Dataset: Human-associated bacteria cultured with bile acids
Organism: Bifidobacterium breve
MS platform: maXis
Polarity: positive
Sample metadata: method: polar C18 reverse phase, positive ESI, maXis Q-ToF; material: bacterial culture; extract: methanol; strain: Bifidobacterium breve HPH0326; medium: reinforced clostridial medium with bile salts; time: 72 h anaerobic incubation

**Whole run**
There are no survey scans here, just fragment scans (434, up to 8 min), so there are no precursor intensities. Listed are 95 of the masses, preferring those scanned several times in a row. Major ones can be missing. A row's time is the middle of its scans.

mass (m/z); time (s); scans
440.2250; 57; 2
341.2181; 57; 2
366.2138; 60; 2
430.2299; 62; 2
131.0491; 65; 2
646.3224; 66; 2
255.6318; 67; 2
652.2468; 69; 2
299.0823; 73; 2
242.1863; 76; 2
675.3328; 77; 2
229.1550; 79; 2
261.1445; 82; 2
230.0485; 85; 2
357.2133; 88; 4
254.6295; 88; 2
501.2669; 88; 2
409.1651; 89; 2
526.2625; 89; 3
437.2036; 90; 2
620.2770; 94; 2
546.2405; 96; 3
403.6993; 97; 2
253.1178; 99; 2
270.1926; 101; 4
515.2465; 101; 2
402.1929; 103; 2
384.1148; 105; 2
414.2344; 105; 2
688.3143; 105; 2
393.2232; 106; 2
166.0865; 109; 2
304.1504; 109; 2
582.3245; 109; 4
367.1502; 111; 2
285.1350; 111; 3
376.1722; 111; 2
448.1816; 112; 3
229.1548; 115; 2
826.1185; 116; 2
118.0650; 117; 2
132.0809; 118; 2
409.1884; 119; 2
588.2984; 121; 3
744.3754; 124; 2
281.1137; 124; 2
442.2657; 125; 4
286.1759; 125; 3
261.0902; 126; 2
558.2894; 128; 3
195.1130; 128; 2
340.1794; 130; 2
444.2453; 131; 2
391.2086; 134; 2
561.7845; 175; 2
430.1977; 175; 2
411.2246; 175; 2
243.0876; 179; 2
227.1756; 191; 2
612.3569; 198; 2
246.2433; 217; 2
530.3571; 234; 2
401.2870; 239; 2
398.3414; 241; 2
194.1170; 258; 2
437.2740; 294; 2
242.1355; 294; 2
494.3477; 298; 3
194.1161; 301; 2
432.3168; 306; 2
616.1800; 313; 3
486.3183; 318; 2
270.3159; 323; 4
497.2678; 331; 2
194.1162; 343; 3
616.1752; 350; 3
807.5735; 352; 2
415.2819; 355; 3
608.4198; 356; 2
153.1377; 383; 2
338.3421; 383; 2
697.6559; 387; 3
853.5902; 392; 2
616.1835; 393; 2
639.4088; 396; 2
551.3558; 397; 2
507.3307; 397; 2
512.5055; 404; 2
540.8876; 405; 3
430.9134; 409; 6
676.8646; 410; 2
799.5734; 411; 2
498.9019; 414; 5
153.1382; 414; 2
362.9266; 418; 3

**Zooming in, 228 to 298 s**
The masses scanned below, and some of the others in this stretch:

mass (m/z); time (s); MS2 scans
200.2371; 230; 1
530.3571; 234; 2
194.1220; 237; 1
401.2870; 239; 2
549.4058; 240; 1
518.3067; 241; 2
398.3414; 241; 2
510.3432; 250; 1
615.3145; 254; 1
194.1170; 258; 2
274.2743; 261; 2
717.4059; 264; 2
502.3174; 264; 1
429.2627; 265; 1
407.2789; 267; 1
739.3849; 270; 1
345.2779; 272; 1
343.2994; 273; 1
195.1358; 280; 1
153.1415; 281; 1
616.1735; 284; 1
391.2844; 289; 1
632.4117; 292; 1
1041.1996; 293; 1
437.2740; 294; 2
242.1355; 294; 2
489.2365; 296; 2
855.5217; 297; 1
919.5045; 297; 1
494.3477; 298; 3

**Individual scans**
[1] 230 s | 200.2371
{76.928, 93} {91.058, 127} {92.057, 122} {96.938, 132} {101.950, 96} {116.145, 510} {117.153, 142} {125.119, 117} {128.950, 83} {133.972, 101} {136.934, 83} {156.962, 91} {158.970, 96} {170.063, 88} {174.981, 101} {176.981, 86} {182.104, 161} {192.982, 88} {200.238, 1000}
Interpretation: Ion formula C13H30N+; adduct and structure open. This scan alone may not settle the call. Much of the strong signal is not assigned to this ion.

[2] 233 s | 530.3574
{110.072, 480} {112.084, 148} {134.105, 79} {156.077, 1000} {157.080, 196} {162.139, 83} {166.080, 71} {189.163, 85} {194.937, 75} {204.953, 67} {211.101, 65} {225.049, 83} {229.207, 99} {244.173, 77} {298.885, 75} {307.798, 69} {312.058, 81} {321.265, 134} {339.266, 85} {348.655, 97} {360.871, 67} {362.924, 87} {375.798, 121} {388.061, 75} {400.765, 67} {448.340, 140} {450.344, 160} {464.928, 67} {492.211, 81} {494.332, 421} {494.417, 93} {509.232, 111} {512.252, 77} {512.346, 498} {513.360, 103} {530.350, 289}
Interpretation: [M+H]+ of C30H47N3O5; a weak lead is His-CDCA, CC(CCC(=O)NC(Cc1cnc[nH]1)C(=O)O)C1CCC2C3C(O)CC4CC(O)CCC4(C)C3CCC12C or something close to it. Confidence 0.56.
Peak assignments: 110.072 C5H8N3+; 156.077 C6H10N3O2+; 189.163 C14H21+; 321.265 C17H37O5+; 448.340 C27H46NO4+; 450.344 C26H46N2O4+•; 512.346 C30H46N3O4+
Ranked candidates for C30H47N3O5 [M+H]+: His-CDCA, CC(CCC(=O)NC(Cc1cnc[nH]1)C(=O)O)C1CCC2C3C(O)CC4CC(O)CCC4(C)C3CCC12C 0.14; something else 0.86

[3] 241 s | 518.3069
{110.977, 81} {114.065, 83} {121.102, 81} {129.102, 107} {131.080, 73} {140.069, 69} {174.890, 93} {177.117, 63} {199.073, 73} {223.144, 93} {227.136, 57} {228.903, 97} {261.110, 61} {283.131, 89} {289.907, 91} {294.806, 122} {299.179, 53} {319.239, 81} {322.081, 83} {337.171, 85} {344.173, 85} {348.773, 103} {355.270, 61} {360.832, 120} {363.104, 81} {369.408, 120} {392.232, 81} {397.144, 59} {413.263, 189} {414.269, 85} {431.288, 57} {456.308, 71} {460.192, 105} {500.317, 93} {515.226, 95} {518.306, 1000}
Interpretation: By mass alone: 121.102 C9H13+, 114.065 C4H8N3O+.

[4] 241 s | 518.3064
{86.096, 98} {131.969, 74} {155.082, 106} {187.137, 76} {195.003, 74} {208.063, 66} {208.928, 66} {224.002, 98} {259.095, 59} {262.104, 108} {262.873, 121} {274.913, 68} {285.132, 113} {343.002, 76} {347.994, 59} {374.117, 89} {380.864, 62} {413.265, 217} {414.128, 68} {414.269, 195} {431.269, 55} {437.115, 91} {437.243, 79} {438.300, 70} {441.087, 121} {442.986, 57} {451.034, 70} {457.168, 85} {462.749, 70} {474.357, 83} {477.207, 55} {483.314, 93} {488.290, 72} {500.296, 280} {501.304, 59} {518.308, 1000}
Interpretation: Best ion formula, uncertain: C27H45NNaO7+. Another ion of the same compound would help confirm this.

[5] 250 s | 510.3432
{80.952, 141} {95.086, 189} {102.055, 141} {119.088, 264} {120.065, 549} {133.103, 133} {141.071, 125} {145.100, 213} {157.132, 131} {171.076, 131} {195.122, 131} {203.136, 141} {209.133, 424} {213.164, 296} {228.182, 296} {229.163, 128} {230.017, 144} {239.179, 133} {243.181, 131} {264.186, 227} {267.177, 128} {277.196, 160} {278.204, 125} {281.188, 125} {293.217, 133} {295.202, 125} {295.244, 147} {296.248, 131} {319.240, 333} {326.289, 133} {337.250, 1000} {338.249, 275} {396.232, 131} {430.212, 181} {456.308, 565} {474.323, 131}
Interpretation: Ion formula C28H48NO7+; adduct and structure open.

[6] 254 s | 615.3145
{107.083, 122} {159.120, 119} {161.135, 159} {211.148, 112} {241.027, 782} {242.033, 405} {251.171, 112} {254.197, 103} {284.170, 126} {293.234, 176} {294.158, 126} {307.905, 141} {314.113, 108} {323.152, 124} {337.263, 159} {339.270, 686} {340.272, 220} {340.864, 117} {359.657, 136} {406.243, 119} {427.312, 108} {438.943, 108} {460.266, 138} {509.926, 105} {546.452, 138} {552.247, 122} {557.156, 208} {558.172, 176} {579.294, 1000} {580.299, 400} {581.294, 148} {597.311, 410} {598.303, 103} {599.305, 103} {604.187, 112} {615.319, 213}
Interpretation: Best ion formula, uncertain: C32H48NaO10+. Confidence 0.53.
Peak assignments: 211.148 C16H19+; 294.158 C18H23NaO2+•; 339.270 C24H35O+; 615.319 C32H48NaO10+ precursor

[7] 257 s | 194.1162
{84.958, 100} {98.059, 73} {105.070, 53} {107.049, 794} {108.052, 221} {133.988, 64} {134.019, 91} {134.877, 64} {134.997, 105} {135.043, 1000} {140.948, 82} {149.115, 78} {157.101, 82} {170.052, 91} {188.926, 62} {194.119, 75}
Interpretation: Best ion formula, uncertain: C11H16NO2+. This scan alone may not settle the call. Confidence 0.83.
Peak assignments: 98.059 C5H8NO+; 105.070 C8H9+; 107.049 C7H7O+; 135.043 C8H7O2+; 194.119 C11H16NO2+ precursor
Ranked candidates for C11H16NO2 [M]+: (4-carboxyphenyl)methyl-trimethylazanium, C[N+](C)(C)Cc1ccc(C(=O)O)cc1 0.10; something else 0.90

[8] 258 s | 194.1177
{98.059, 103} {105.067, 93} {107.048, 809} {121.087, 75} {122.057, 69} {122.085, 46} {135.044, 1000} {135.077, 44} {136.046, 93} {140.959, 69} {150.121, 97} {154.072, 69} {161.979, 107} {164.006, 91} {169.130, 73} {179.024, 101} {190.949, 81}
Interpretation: Ion formula C11H16NO2+; adduct and structure open. This scan alone may not settle the call. Confidence 0.98.
Peak assignments: 98.059 C5H8NO+; 107.048 C7H7O+; 135.044 C8H7O2+
Ranked candidates for C11H16NO2 [M]+: (4-carboxyphenyl)methyl-trimethylazanium, C[N+](C)(C)Cc1ccc(C(=O)O)cc1 0.24; something else 0.76

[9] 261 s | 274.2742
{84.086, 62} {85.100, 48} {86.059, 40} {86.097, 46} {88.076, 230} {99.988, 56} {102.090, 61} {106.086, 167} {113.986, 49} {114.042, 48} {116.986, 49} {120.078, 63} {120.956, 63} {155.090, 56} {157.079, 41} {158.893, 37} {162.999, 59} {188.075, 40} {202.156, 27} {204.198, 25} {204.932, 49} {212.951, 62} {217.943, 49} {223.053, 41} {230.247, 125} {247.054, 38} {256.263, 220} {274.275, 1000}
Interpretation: [M+H]+ of C16H35NO2; a weak lead is Lauryldiethanolamine, CCCCCCCCCCCCN(CCO)CCO or something close to it.

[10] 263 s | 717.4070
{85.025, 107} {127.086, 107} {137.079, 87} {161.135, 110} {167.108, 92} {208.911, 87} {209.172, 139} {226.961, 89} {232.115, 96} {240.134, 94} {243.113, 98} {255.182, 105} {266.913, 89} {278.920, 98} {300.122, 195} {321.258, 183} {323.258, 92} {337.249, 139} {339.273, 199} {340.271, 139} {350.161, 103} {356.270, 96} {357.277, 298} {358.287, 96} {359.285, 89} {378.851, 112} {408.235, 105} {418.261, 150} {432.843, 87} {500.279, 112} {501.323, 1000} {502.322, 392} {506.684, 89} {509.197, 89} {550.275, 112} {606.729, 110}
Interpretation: Best ion formula, uncertain: C36H61O14+. This scan alone may not settle the call.

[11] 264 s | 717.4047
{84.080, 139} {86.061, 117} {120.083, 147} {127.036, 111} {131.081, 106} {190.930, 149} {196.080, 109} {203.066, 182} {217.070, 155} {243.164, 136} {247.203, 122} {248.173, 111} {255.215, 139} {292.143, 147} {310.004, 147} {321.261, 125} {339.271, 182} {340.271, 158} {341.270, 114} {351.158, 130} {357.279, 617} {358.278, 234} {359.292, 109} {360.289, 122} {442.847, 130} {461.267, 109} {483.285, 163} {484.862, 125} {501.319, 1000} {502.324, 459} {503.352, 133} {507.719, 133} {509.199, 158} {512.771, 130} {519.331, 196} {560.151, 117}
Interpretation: By mass alone: 131.081 C5H11N2O2+, 84.080 C5H10N+.

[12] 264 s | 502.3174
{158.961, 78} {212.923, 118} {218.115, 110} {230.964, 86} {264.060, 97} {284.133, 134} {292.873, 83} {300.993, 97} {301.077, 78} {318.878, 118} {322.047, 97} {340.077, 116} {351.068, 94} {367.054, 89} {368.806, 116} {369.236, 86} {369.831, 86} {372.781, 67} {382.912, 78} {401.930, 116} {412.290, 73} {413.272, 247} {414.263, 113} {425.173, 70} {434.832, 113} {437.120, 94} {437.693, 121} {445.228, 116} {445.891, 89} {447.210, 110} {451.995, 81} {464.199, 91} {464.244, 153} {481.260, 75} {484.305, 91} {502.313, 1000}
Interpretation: Best ion formula, uncertain: C27H45NNaO6+. This scan alone may not settle the call.

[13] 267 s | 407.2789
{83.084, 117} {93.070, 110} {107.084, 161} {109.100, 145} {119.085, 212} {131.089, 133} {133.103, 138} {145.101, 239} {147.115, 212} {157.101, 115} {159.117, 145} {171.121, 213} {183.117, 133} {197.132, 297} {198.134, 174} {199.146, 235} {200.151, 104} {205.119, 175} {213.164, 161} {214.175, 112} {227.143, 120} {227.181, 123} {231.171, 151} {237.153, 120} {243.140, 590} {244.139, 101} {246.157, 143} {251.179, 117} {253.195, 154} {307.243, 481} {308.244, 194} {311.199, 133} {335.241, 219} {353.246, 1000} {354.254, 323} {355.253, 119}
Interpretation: Likely formula C24H38O5 ([M+H]+, ion C24H39O5+).

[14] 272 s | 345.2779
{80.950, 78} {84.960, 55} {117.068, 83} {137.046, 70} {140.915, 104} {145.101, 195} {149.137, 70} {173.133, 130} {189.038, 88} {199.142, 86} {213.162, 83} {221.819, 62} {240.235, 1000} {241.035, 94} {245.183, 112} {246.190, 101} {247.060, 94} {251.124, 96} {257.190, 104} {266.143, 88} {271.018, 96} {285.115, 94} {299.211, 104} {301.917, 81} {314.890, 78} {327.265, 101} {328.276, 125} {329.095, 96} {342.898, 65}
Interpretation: By mass alone: 173.133 C13H17+, 145.101 C11H13+.

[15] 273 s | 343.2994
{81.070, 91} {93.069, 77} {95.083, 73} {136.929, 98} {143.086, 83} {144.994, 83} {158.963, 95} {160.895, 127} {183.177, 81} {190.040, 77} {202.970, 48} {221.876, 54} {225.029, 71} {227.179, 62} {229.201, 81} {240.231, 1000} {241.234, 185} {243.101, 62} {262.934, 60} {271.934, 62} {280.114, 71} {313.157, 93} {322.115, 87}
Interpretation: By mass alone: 143.086 C11H11+, 93.069 C7H9+, 81.070 C6H9+.

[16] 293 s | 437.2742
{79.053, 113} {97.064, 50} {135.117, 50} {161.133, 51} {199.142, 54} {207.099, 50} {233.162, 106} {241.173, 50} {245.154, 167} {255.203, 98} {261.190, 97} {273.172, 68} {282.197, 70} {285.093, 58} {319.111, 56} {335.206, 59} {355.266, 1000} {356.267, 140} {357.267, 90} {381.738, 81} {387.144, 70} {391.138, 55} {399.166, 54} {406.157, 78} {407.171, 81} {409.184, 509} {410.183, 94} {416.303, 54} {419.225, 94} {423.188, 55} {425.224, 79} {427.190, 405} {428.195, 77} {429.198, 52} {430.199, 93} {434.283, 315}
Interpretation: Best ion formula, uncertain: C25H41O4S+. This scan alone may not settle the call. Much of the strong signal is not assigned to this ion.

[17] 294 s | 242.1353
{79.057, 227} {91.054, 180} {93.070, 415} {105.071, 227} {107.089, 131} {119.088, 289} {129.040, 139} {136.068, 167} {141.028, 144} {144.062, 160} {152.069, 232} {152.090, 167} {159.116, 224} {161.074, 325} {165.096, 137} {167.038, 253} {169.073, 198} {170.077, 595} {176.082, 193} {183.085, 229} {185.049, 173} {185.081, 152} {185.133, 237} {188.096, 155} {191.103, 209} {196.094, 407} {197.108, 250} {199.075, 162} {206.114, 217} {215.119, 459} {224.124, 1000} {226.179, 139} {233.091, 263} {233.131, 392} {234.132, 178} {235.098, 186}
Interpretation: Mass differences fit H2O to 224.124, 2 H2O to 206.114, C2H6O to 196.094.

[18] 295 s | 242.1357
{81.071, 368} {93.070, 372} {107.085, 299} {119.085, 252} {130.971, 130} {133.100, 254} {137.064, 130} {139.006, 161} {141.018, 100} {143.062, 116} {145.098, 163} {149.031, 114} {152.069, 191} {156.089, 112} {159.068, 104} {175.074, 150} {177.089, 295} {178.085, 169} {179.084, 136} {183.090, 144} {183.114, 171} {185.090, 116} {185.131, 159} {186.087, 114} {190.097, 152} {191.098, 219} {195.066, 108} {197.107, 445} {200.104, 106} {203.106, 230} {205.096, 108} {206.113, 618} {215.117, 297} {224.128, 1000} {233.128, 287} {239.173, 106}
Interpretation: Mass differences fit 2 H2O to 206.113.

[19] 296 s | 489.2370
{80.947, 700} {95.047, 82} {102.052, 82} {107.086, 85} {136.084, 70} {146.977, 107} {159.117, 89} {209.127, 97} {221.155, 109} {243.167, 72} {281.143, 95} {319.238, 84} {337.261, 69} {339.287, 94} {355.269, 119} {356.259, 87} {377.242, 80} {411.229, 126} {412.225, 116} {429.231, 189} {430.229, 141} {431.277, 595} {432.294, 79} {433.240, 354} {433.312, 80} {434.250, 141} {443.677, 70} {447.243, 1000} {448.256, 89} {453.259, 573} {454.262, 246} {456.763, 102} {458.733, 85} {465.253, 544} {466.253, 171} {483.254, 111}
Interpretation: Mass differences fit HCl to 453.259. By mass alone: 159.117 C12H15+, 107.086 C8H11+.

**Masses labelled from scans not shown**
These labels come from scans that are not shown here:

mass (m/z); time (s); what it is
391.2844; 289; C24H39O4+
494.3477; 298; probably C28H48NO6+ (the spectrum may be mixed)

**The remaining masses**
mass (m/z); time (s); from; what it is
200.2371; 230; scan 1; probably C13H30N+ (the spectrum may be mixed)
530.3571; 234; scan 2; tentatively His-CDCA or an isomer, C30H47N3O5 [M+H]+
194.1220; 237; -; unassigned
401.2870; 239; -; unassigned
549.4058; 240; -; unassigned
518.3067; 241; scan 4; tentatively C27H45NNaO7+
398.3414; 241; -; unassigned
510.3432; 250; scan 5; probably C28H48NO7+
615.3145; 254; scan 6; tentatively C32H48NaO10+
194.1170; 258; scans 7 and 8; tentatively C11H16NO2+
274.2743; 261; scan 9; tentatively Lauryldiethanolamine or an isomer, C16H35NO2 [M+H]+, usually a lab contaminant
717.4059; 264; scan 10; tentatively C36H61O14+
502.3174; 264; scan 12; tentatively C27H45NNaO6+
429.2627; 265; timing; probably [M+Na]+ of the molecule that gives 407.2789 (C24H38O5)
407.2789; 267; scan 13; probably C24H38O5 [M+H]+
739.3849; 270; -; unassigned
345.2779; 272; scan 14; unassigned
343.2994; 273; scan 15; unassigned
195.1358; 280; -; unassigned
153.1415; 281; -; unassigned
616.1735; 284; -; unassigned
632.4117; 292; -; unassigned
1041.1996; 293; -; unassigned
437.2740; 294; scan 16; tentatively C25H41O4S+ (the spectrum may be mixed)
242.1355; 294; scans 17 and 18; unassigned
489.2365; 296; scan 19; unassigned
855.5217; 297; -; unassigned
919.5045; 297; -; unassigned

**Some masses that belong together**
- At 267 s, 2 masses probably come from one molecule, C24H38O5: 407.2789 [M+H]+ and 429.2627 [M+Na]+.